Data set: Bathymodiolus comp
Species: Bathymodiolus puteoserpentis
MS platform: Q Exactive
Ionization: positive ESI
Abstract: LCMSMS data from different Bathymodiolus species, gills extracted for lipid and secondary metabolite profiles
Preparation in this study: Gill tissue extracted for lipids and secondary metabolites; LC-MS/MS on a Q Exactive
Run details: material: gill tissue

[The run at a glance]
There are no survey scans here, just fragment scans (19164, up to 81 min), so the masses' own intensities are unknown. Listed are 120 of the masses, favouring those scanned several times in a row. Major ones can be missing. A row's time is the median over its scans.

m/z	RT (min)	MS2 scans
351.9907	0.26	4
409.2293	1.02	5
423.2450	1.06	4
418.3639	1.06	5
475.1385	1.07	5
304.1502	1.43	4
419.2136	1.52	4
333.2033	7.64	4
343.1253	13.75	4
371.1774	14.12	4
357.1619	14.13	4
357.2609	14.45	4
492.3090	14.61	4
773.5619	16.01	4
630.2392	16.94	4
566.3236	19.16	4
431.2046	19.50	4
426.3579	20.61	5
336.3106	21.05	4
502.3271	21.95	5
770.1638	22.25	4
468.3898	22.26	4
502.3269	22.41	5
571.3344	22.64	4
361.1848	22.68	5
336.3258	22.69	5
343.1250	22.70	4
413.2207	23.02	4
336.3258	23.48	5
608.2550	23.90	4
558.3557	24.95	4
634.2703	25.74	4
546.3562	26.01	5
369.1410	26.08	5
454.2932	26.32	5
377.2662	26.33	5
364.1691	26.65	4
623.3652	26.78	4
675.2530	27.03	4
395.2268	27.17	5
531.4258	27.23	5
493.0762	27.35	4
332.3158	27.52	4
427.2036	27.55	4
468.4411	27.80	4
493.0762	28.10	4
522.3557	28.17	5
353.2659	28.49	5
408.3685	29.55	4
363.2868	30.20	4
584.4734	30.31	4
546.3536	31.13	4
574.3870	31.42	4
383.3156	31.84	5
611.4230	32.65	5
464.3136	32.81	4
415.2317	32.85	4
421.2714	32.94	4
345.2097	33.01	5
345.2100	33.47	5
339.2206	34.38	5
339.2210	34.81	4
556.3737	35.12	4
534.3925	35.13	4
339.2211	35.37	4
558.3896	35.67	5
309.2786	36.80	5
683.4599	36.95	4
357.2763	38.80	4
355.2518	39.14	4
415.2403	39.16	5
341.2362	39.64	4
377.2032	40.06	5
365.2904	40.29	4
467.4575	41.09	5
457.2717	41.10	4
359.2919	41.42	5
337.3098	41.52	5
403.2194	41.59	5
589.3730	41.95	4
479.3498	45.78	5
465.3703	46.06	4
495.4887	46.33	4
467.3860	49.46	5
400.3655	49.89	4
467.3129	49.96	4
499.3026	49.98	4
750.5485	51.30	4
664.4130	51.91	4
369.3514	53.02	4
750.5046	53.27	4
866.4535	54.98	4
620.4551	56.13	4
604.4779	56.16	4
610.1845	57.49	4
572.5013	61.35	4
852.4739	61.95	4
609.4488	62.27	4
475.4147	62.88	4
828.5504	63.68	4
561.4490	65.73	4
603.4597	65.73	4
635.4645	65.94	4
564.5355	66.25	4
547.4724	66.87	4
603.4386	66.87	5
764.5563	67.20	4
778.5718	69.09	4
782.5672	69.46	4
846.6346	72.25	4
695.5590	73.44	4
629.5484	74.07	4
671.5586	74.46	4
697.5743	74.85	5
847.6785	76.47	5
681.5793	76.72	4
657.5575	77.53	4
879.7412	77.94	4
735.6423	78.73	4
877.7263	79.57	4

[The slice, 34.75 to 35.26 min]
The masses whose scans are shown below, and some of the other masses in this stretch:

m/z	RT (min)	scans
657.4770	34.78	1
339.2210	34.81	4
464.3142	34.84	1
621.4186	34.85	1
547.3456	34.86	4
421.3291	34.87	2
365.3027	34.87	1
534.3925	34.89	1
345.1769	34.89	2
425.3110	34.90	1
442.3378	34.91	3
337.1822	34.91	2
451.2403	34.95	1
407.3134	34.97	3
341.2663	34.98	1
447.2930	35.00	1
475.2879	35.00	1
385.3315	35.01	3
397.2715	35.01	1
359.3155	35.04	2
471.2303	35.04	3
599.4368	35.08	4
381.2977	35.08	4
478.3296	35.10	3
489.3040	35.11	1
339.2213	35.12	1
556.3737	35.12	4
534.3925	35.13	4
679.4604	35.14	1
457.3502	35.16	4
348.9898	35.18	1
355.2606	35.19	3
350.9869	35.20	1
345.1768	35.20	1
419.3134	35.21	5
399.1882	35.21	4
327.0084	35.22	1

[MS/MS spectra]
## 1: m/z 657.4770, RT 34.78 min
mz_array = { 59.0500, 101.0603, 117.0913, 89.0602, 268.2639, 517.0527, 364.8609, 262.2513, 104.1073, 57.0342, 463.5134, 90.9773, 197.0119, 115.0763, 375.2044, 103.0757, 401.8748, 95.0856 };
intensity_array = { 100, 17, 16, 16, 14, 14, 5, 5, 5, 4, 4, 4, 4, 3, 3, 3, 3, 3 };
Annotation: Likely PPG (11), CC(O)COC(C)COC(C)COC(C)COC(C)COC(C)COC(C)COC(C)COC(C)COC(C)COC(C)CO (C33H68O12, [M+H]+). Likely class: Organooxygen compounds.
Candidates for C33H68O12 [M+H]+, with the chance of each:
  PPG (11), CC(O)COC(C)COC(C)COC(C)COC(C)COC(C)COC(C)COC(C)COC(C)COC(C)COC(C)CO 88%
  something else 12%
Fragment ions:
  59.0500 = C3H7O+
  89.0602 = C4H9O2+ from *COC(C)CO
  101.0603 = C5H9O2+
  117.0913 = C6H13O2+

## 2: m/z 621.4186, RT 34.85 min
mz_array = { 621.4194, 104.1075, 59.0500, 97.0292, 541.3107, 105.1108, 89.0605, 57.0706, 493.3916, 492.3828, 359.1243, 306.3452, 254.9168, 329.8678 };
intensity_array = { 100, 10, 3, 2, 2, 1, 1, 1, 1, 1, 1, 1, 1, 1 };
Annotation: The ion is C30H62NaO11+. Another ion of the same compound would help confirm this.

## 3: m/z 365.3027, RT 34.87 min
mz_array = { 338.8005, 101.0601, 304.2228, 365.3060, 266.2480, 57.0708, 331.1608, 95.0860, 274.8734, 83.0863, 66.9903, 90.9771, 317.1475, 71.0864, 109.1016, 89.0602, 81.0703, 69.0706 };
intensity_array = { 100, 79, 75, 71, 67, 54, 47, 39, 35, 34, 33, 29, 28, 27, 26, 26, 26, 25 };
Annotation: Ion formula probably C21H42NaO3+.

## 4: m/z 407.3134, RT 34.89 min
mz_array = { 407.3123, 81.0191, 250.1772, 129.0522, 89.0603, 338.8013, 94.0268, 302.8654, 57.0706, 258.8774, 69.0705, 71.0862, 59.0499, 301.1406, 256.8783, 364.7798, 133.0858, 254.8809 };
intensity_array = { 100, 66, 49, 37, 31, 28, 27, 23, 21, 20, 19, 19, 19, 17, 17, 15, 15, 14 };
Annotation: Probably MG 20:1, C23H44O4, as [M+Na]+. Another ion of the same compound would help confirm this.
Fragment ions:
  57.0706 = C4H9+
  59.0499 = C3H7O+
  69.0705 = C5H9+
  71.0862 = C5H11+
  129.0522 = C4H10NaO3+
  407.3123 = C23H44NaO4+ (precursor)

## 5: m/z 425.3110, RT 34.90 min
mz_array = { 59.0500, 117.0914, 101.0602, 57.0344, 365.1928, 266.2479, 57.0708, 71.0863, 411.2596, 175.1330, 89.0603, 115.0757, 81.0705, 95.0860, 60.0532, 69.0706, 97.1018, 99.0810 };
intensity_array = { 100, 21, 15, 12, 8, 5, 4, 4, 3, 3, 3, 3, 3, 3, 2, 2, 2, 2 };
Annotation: Likely PPG (7), CC(O)COC(C)COC(C)COC(C)COC(C)COC(C)COC(C)CO (C21H44O8, [M+H]+). Likely class: Organooxygen compounds.
Candidates for C21H44O8 [M+H]+, with the chance of each:
  PPG (7), CC(O)COC(C)COC(C)COC(C)COC(C)COC(C)COC(C)CO 71%
  something else 29%
Fragment ions:
  57.0344 = C3H5O+
  57.0708 = C4H9+
  59.0500 = C3H7O+
  71.0863 = C5H11+
  101.0602 = C5H9O2+
  117.0914 = C6H13O2+

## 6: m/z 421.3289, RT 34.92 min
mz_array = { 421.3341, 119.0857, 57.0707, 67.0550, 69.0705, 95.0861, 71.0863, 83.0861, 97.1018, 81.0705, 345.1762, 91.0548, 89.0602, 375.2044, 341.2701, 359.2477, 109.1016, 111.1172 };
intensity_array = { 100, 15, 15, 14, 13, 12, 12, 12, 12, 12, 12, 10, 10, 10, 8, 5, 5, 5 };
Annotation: Small ions: 119.0857 C9H11+, 111.1172 C8H15+, 109.1016 C8H13+, 97.1018 C7H13+, 95.0861 C7H11+, 91.0548 C7H7+, 89.0602 C4H9O2+, 83.0861 C6H11+, 81.0705 C6H9+, 71.0863 C5H11+, 69.0705 C5H9+, 67.0550 C5H7+, 57.0707 C4H9+. Often a marker: 91.0548 (benzyl or tropylium), 89.0602 (polyethylene glycol unit); isomers are possible.

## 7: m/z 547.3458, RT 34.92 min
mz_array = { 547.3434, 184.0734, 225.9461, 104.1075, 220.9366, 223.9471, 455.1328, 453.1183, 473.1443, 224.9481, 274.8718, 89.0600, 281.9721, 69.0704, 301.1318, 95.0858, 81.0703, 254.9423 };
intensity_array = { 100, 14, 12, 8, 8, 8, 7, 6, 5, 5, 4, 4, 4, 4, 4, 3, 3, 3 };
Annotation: Small ions: 104.1075 C5H14NO+, 95.0858 C7H11+, 89.0600 C4H9O2+, 81.0703 C6H9+, 69.0704 C5H9+. Often a marker: 104.1075 (choline), 89.0600 (polyethylene glycol unit); isomers are possible.

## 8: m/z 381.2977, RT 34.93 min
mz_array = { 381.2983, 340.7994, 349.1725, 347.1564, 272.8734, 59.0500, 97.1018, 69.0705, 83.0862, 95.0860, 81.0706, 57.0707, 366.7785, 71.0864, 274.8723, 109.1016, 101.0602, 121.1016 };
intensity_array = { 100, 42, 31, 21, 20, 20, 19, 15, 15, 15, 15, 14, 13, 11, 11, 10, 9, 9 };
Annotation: Likely formula C21H42O4 ([M+Na]+, ion C21H42NaO4+).
Fragment ions:
  57.0707 = C4H9+
  59.0500 = C3H7O+
  69.0705 = C5H9+
  71.0864 = C5H11+
  81.0706 = C6H9+
  83.0862 = C6H11+
  95.0860 = C7H11+
  97.1018 = C7H13+
  101.0602 = C5H9O2+
  109.1016 = C8H13+
  121.1016 = C9H13+
  381.2983 = C21H42NaO4+ (precursor)

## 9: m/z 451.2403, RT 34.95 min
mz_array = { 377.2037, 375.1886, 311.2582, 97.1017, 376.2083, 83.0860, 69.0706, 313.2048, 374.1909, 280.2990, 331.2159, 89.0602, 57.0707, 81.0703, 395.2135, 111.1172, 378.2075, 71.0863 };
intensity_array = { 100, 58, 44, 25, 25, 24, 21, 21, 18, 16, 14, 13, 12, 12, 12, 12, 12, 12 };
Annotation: Losses from the precursor: C2H5NO2 to 376.2083. Small ions: 111.1172 C8H15+, 97.1017 C7H13+, 89.0602 C4H9O2+, 83.0860 C6H11+, 81.0703 C6H9+, 71.0863 C5H11+, 69.0706 C5H9+.

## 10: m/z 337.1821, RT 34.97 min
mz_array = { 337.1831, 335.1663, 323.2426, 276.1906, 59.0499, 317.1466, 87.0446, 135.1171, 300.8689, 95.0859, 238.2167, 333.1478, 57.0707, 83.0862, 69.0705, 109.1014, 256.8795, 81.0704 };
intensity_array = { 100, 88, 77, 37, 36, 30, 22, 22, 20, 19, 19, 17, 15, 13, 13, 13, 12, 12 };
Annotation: Small ions: 135.1171 C10H15+, 109.1014 C8H13+, 95.0859 C7H11+, 87.0446 C4H7O2+, 83.0862 C6H11+, 81.0704 C6H9+, 69.0705 C5H9+, 59.0499 C3H7O+, 57.0707 C4H9+.

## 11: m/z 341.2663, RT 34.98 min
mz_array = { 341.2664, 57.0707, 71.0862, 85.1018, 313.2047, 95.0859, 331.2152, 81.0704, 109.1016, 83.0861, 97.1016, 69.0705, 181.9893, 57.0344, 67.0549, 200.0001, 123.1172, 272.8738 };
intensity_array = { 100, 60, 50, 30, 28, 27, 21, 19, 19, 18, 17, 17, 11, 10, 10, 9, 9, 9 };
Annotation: Small ions: 123.1172 C9H15+, 109.1016 C8H13+, 97.1016 C7H13+, 95.0859 C7H11+, 85.1018 C6H13+, 83.0861 C6H11+, 81.0704 C6H9+, 71.0862 C5H11+, 69.0705 C5H9+, 67.0549 C5H7+, 57.0707 C4H9+.

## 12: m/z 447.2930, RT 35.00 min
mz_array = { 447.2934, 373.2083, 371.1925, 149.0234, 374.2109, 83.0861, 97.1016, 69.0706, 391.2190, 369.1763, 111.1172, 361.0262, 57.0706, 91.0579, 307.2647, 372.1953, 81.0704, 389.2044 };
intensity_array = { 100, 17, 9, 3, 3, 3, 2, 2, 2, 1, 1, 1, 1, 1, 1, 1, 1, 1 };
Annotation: The ion is C21H44NaO8+. Another ion of the same compound would help confirm this.

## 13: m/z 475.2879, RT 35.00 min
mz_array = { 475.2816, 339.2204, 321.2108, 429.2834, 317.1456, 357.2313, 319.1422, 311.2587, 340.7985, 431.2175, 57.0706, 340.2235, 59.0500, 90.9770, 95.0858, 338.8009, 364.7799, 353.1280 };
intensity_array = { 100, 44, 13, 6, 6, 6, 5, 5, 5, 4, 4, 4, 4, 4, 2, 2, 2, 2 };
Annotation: Losses from the precursor: CH2O2 to 429.2834. Small ions: 95.0858 C7H11+, 57.0706 C4H9+.

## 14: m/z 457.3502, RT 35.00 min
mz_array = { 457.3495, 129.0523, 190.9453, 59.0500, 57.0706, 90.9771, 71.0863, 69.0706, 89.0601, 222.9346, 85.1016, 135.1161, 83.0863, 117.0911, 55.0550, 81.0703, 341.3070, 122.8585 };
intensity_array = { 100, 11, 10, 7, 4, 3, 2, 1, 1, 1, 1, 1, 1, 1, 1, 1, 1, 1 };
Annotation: Small ions: 117.0911 C6H13O2+, 89.0601 C4H9O2+, 85.1016 C6H13+, 83.0863 C6H11+, 81.0703 C6H9+, 71.0863 C5H11+, 69.0706 C5H9+, 59.0500 C3H7O+, 57.0706 C4H9+, 55.0550 C4H7+.

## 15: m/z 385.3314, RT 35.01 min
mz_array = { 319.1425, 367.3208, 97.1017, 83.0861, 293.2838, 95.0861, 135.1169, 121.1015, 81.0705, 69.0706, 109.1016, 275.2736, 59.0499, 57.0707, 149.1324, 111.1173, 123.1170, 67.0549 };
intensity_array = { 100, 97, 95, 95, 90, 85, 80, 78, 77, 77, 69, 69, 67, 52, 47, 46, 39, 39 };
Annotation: The ion is C23H45O4+. Likely class: Glycerolipids.
Fragment ions:
  57.0707 = C4H9+
  59.0499 = C3H7O+
  67.0549 = C5H7+
  69.0706 = C5H9+
  81.0705 = C6H9+
  83.0861 = C6H11+
  95.0861 = C7H11+
  97.1017 = C7H13+
  109.1016 = C8H13+
  111.1173 = C8H15+
  121.1015 = C9H13+
  123.1170 = C9H15+
  135.1169 = C10H15+
  149.1324 = C11H17+
  275.2736 = C20H35+
  293.2838 = C20H37O+
  367.3208 = C23H43O3+

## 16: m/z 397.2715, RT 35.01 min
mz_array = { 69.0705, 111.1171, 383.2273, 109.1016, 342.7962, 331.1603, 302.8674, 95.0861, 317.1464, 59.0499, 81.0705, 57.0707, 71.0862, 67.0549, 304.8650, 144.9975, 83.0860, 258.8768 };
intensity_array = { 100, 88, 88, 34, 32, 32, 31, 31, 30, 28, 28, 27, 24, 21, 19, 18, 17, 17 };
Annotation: Probably MG 18:0, C21H42O4, as [M+K]+. Another ion of the same compound would help confirm this.
Fragment ions:
  57.0707 = C4H9+
  59.0499 = C3H7O+
  67.0549 = C5H7+
  69.0705 = C5H9+
  71.0862 = C5H11+
  81.0705 = C6H9+
  83.0860 = C6H11+
  95.0861 = C7H11+
  109.1016 = C8H13+
  111.1171 = C8H15+

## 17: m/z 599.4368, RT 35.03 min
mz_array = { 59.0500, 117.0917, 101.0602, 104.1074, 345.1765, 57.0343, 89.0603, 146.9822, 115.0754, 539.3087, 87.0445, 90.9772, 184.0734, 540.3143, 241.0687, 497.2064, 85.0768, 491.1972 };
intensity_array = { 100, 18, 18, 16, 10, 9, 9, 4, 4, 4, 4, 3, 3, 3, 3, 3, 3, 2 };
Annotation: [M+H]+ of C30H62O11; a weak lead is CC(O)COC(C)COC(C)COC(C)COC(C)COCC(C)OCC(C)OCC(C)OCC(C)OCC(C)O or something close to it. Likely class: Organooxygen compounds.
Fragment ions:
  57.0343 = C3H5O+
  59.0500 = C3H7O+
  89.0603 = C4H9O2+
  101.0602 = C5H9O2+
  115.0754 = C6H11O2+
  117.0917 = C6H13O2+
  345.1765 = C13H29O10+

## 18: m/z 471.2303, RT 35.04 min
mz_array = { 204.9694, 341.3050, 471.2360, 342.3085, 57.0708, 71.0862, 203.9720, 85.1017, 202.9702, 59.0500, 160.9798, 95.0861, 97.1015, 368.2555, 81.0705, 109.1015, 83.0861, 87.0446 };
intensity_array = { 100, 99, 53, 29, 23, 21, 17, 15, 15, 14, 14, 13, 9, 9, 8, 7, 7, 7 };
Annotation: Small ions: 109.1015 C8H13+, 97.1015 C7H13+, 95.0861 C7H11+, 87.0446 C4H7O2+, 85.1017 C6H13+, 83.0861 C6H11+, 81.0705 C6H9+, 71.0862 C5H11+.

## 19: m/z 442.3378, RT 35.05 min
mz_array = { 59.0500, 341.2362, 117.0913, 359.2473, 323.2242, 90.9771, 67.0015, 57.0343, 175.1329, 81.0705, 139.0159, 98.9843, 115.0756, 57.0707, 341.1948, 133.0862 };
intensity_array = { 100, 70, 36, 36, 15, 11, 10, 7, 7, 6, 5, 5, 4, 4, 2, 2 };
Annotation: Likely PPG (7), CC(O)COC(C)COC(C)COC(C)COC(C)COC(C)COC(C)CO or a close isomer (C21H44O8, [M+NH4]+). Likely class: Organooxygen compounds.
Candidates for C21H44O8 [M+NH4]+, with the chance of each:
  PPG (7), CC(O)COC(C)COC(C)COC(C)COC(C)COC(C)COC(C)CO 32%
  CC(O)COCC(C)OCC(C)OCC(C)OCC(C)OCC(C)OCC(C)O 6%
  something else 62%
Fragment ions:
  57.0343 = C3H5O+
  59.0500 = C3H7O+
  81.0705 = C6H9+
  115.0756 = C6H11O2+
  117.0913 = C6H13O2+
  175.1329 = C9H19O3+

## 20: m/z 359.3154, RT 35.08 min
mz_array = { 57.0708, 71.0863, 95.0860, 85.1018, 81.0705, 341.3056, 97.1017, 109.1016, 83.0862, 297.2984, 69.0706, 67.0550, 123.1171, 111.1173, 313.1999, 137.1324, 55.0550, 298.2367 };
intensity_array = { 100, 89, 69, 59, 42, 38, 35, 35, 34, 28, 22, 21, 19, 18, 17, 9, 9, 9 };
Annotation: Comes out with scan 16, and together they fit one molecule, C21H42O4, as [M+K]+ there and [M+H]+ here. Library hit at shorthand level: MG 18:0 | C21H42O4 | [M+H]+. Branching and the place of the chain on the backbone are not determined. Compound class: monoacylglycerol.
Fragment ions:
  55.0550 = C4H7+
  57.0708 = C4H9+
  67.0550 = C5H7+
  69.0706 = C5H9+
  71.0863 = C5H11+
  81.0705 = C6H9+
  83.0862 = C6H11+
  85.1018 = C6H13+
  95.0860 = C7H11+
  97.1017 = C7H13+
  109.1016 = C8H13+
  111.1173 = C8H15+
  123.1171 = C9H15+
  137.1324 = C10H17+
  341.3056 = C21H41O3+

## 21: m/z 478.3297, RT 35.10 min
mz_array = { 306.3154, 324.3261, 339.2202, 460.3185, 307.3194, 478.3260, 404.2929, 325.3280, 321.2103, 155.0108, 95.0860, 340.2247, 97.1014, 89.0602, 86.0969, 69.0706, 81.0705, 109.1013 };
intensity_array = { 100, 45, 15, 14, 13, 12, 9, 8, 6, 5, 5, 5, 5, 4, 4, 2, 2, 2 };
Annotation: A weak lead: LPE O-19:2, C24H48NO6P, [M+H]+.
Fragment ions:
  95.0860 = C7H11+
  97.1014 = C7H13+
  155.0108 = C3H8O5P+
  306.3154 = C21H40N+
  324.3261 = C21H42NO+
  404.2929 = C21H43NO4P+
  460.3185 = C24H47NO5P+
  478.3260 = C24H49NO6P+ (precursor)

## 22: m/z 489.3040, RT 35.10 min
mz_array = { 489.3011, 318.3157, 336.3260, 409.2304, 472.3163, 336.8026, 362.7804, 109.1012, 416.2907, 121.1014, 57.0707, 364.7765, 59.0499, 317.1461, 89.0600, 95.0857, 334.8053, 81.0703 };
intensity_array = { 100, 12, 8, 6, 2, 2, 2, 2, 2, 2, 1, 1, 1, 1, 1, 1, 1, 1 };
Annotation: Small ions: 121.1014 C9H13+, 109.1012 C8H13+, 95.0857 C7H11+, 89.0600 C4H9O2+, 81.0703 C6H9+, 59.0499 C3H7O+, 57.0707 C4H9+.

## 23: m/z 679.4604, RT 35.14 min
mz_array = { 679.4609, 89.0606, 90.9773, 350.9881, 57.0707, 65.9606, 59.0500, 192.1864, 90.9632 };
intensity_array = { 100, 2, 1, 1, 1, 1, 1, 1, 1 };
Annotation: Likely PPG (11), CC(O)COC(C)COC(C)COC(C)COC(C)COC(C)COC(C)COC(C)COC(C)COC(C)COC(C)CO (C33H68O12, [M+Na]+). Likely class: Organooxygen compounds. Another ion of the same compound would help confirm this.
Fragment ions:
  57.0707 = C4H9+
  59.0500 = C3H7O+
  89.0606 = C4H9O2+ from *COC(C)CO
  679.4609 = C33H68NaO12+ (precursor)

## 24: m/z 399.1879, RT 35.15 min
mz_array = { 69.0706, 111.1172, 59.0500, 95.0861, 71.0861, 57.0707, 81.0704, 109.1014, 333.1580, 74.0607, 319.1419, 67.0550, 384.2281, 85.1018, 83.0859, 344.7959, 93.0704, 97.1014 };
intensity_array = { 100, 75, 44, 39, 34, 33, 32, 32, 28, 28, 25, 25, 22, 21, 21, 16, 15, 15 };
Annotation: Small ions: 111.1172 C8H15+, 109.1014 C8H13+, 97.1014 C7H13+, 95.0861 C7H11+, 93.0704 C7H9+, 85.1018 C6H13+, 83.0859 C6H11+, 81.0704 C6H9+, 74.0607 C3H8NO+, 71.0861 C5H11+, 69.0706 C5H9+, 67.0550 C5H7+, 57.0707 C4H9+.

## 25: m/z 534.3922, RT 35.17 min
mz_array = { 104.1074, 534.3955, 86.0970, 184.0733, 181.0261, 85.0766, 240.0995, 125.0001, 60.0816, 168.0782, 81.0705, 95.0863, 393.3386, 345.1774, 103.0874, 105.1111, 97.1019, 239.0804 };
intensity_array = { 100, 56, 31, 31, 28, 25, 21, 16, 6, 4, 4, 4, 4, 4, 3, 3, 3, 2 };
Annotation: A weak lead: LPC O-20:2, C28H56NO6P, [M+H]+.
Fragment ions:
  60.0816 = C3H10N+
  86.0970 = C5H12N+
  104.1074 = C5H14NO+
  125.0001 = C2H6O4P+
  168.0782 = C5H15NO3P+
  181.0261 = C5H10O5P+
  184.0733 = C5H15NO4P+
  240.0995 = C8H19NO5P+
  534.3955 = C28H57NO6P+ (precursor)

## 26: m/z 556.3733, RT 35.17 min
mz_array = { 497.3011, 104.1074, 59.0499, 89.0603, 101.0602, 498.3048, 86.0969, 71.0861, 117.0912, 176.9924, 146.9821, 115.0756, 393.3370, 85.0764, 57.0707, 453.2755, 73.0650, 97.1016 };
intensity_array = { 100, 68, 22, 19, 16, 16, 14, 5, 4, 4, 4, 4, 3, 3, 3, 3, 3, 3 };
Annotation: Elutes with scan 25, and the two masses fit one molecule, C28H56NO6P, as [M+H]+ there and [M+Na]+ here. Probably LPC O-20:2, C28H56NO6P, as [M+Na]+.
Fragment ions:
  59.0499 = C3H7O+
  71.0861 = C5H11+
  86.0969 = C5H12N+
  101.0602 = C5H9O2+
  104.1074 = C5H14NO+
  117.0912 = C6H13O2+
  497.3011 = C25H47NaO6P+

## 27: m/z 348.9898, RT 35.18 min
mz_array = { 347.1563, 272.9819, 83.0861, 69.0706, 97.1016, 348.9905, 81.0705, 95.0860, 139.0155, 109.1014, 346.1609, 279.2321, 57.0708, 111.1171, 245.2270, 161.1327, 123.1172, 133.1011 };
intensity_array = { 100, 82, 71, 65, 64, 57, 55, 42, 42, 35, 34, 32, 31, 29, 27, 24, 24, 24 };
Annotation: Likely formula C9H18Cl3O4P ([M+Na]+, ion C9H18Cl3NaO4P+).
Candidates for C9H18Cl3O4P [M+Na]+, with the chance of each:
  Tris(1-chloro-2-propyl)phosphate, CC(CCl)OP(=O)(OC(C)CCl)OC(C)CCl 10%
  Tris(3-chloropropyl) phosphate, O=P(OCCCCl)(OCCCCl)OCCCCl 3%
  something else 87%
Fragment ions:
  57.0708 = C4H9+
  69.0706 = C5H9+
  81.0705 = C6H9+
  83.0861 = C6H11+
  95.0860 = C7H11+
  97.1016 = C7H13+
  109.1014 = C8H13+
  111.1171 = C8H15+
  123.1172 = C9H15+
  348.9905 = C9H18Cl3NaO4P+ (precursor)

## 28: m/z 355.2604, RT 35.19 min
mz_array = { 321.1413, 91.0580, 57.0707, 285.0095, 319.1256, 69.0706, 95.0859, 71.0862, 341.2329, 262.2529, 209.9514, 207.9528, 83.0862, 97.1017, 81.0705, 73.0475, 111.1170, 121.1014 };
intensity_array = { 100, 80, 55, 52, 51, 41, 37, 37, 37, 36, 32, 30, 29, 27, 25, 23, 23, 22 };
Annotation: Small ions: 121.1014 C9H13+, 111.1170 C8H15+, 97.1017 C7H13+, 95.0859 C7H11+, 83.0862 C6H11+, 81.0705 C6H9+, 71.0862 C5H11+, 69.0706 C5H9+.

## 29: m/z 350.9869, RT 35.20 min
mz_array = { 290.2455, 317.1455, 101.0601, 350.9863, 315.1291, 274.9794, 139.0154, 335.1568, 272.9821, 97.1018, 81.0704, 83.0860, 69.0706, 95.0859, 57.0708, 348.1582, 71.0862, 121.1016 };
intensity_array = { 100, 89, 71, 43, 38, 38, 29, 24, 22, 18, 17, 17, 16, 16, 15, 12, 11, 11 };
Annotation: Small ions: 121.1016 C9H13+, 101.0601 C5H9O2+, 97.1018 C7H13+, 95.0859 C7H11+, 83.0860 C6H11+, 81.0704 C6H9+, 71.0862 C5H11+, 69.0706 C5H9+.

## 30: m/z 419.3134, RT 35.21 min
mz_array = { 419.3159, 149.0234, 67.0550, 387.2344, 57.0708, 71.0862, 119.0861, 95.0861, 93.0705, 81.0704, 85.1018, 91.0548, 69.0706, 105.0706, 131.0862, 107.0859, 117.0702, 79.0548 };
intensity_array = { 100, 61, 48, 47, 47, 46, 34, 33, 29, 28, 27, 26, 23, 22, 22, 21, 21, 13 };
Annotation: Likely formula C24H44O4 ([M+Na]+, ion C24H44NaO4+).
Fragment ions:
  57.0708 = C4H9+
  67.0550 = C5H7+
  69.0706 = C5H9+
  71.0862 = C5H11+
  79.0548 = C6H7+
  81.0704 = C6H9+
  85.1018 = C6H13+
  91.0548 = C7H7+
  93.0705 = C7H9+
  95.0861 = C7H11+
  105.0706 = C8H9+
  107.0859 = C8H11+
  117.0702 = C9H9+
  119.0861 = C9H11+
  131.0862 = C10H11+
  419.3159 = C24H44NaO4+ (precursor)

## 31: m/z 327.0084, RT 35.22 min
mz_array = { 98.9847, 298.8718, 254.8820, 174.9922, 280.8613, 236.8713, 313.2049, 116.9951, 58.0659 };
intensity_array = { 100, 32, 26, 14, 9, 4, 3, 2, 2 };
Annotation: Ion formula probably C9H19Cl3O4P+.

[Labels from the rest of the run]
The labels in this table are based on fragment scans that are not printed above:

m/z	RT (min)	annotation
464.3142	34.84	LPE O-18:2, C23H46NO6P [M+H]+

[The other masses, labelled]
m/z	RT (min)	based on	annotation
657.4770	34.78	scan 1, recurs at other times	likely PPG (11), C33H68O12 [M+H]+, usually a lab contaminant (perhaps background, or a peak's tail)
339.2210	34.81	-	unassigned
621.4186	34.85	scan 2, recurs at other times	probably C30H62NaO11+ (perhaps background, or a peak's tail)
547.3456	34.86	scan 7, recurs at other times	unassigned (perhaps background, or a peak's tail)
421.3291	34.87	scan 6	unassigned
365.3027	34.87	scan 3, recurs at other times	tentatively C21H42NaO3+ (perhaps background, or a peak's tail)
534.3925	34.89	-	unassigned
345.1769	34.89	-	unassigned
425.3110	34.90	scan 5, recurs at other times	likely PPG (7), C21H44O8 [M+H]+, usually a lab contaminant (perhaps background, or a peak's tail)
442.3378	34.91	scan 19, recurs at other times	likely PPG (7) or an isomer, C21H44O8 [M+NH4]+, usually a lab contaminant (perhaps background, or a peak's tail)
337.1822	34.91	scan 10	unassigned
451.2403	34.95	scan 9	unassigned
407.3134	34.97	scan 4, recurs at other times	likely MG 20:1, C23H44O4 [M+Na]+ (perhaps background, or a peak's tail)
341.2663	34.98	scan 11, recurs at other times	unassigned (perhaps background, or a peak's tail)
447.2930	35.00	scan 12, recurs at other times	probably C21H44NaO8+ (perhaps background, or a peak's tail)
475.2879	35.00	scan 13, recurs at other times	unassigned (perhaps background, or a peak's tail)
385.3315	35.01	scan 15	C23H45O4+
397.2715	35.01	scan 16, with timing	probably [M+K]+ of the molecule that gives 359.3155 (putatively MG 18:0)
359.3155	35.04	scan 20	putatively MG 18:0, C21H42O4 [M+H]+
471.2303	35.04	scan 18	unassigned
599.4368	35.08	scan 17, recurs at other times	tentatively CC(O)COC(C)COC(C)COC(C)COC(C)COCC(C)OCC(C)OCC(C)OCC(C)OCC(C)O or an isomer, C30H62O11 [M+H]+, usually a lab contaminant (perhaps background, or a peak's tail)
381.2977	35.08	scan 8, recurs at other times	probably C21H42O4 [M+Na]+ (perhaps background, or a peak's tail)
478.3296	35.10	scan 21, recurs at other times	tentatively LPE O-19:2, C24H48NO6P [M+H]+ (perhaps background, or a peak's tail)
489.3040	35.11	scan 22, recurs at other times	unassigned (perhaps background, or a peak's tail)
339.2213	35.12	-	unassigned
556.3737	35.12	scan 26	likely LPC O-20:2, C28H56NO6P [M+Na]+
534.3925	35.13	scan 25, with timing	probably [M+H]+ of the molecule that gives 556.3737 (likely LPC O-20:2)
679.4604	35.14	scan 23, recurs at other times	likely PPG (11), C33H68O12 [M+Na]+, usually a lab contaminant (perhaps background, or a peak's tail)
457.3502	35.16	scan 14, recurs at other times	unassigned (perhaps background, or a peak's tail)
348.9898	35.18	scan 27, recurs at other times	probably C9H18Cl3O4P [M+Na]+ (perhaps background, or a peak's tail)
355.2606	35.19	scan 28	unassigned
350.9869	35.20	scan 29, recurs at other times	unassigned (perhaps background, or a peak's tail)
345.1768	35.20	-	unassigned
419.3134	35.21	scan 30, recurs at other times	probably C24H44O4 [M+Na]+ (perhaps background, or a peak's tail)
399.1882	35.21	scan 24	unassigned
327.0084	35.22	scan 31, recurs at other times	tentatively C9H19Cl3O4P+ (perhaps background, or a peak's tail)

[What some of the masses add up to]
- At 35.04 min, 2 masses probably come from one molecule, putatively MG 18:0 (C21H42O4): 359.3155 [M+H]+ and 397.2715 [M+K]+.
- At 35.12 min, 2 masses probably come from one molecule, likely LPC O-20:2 (C28H56NO6P): 556.3737 [M+Na]+ and 534.3925 [M+H]+.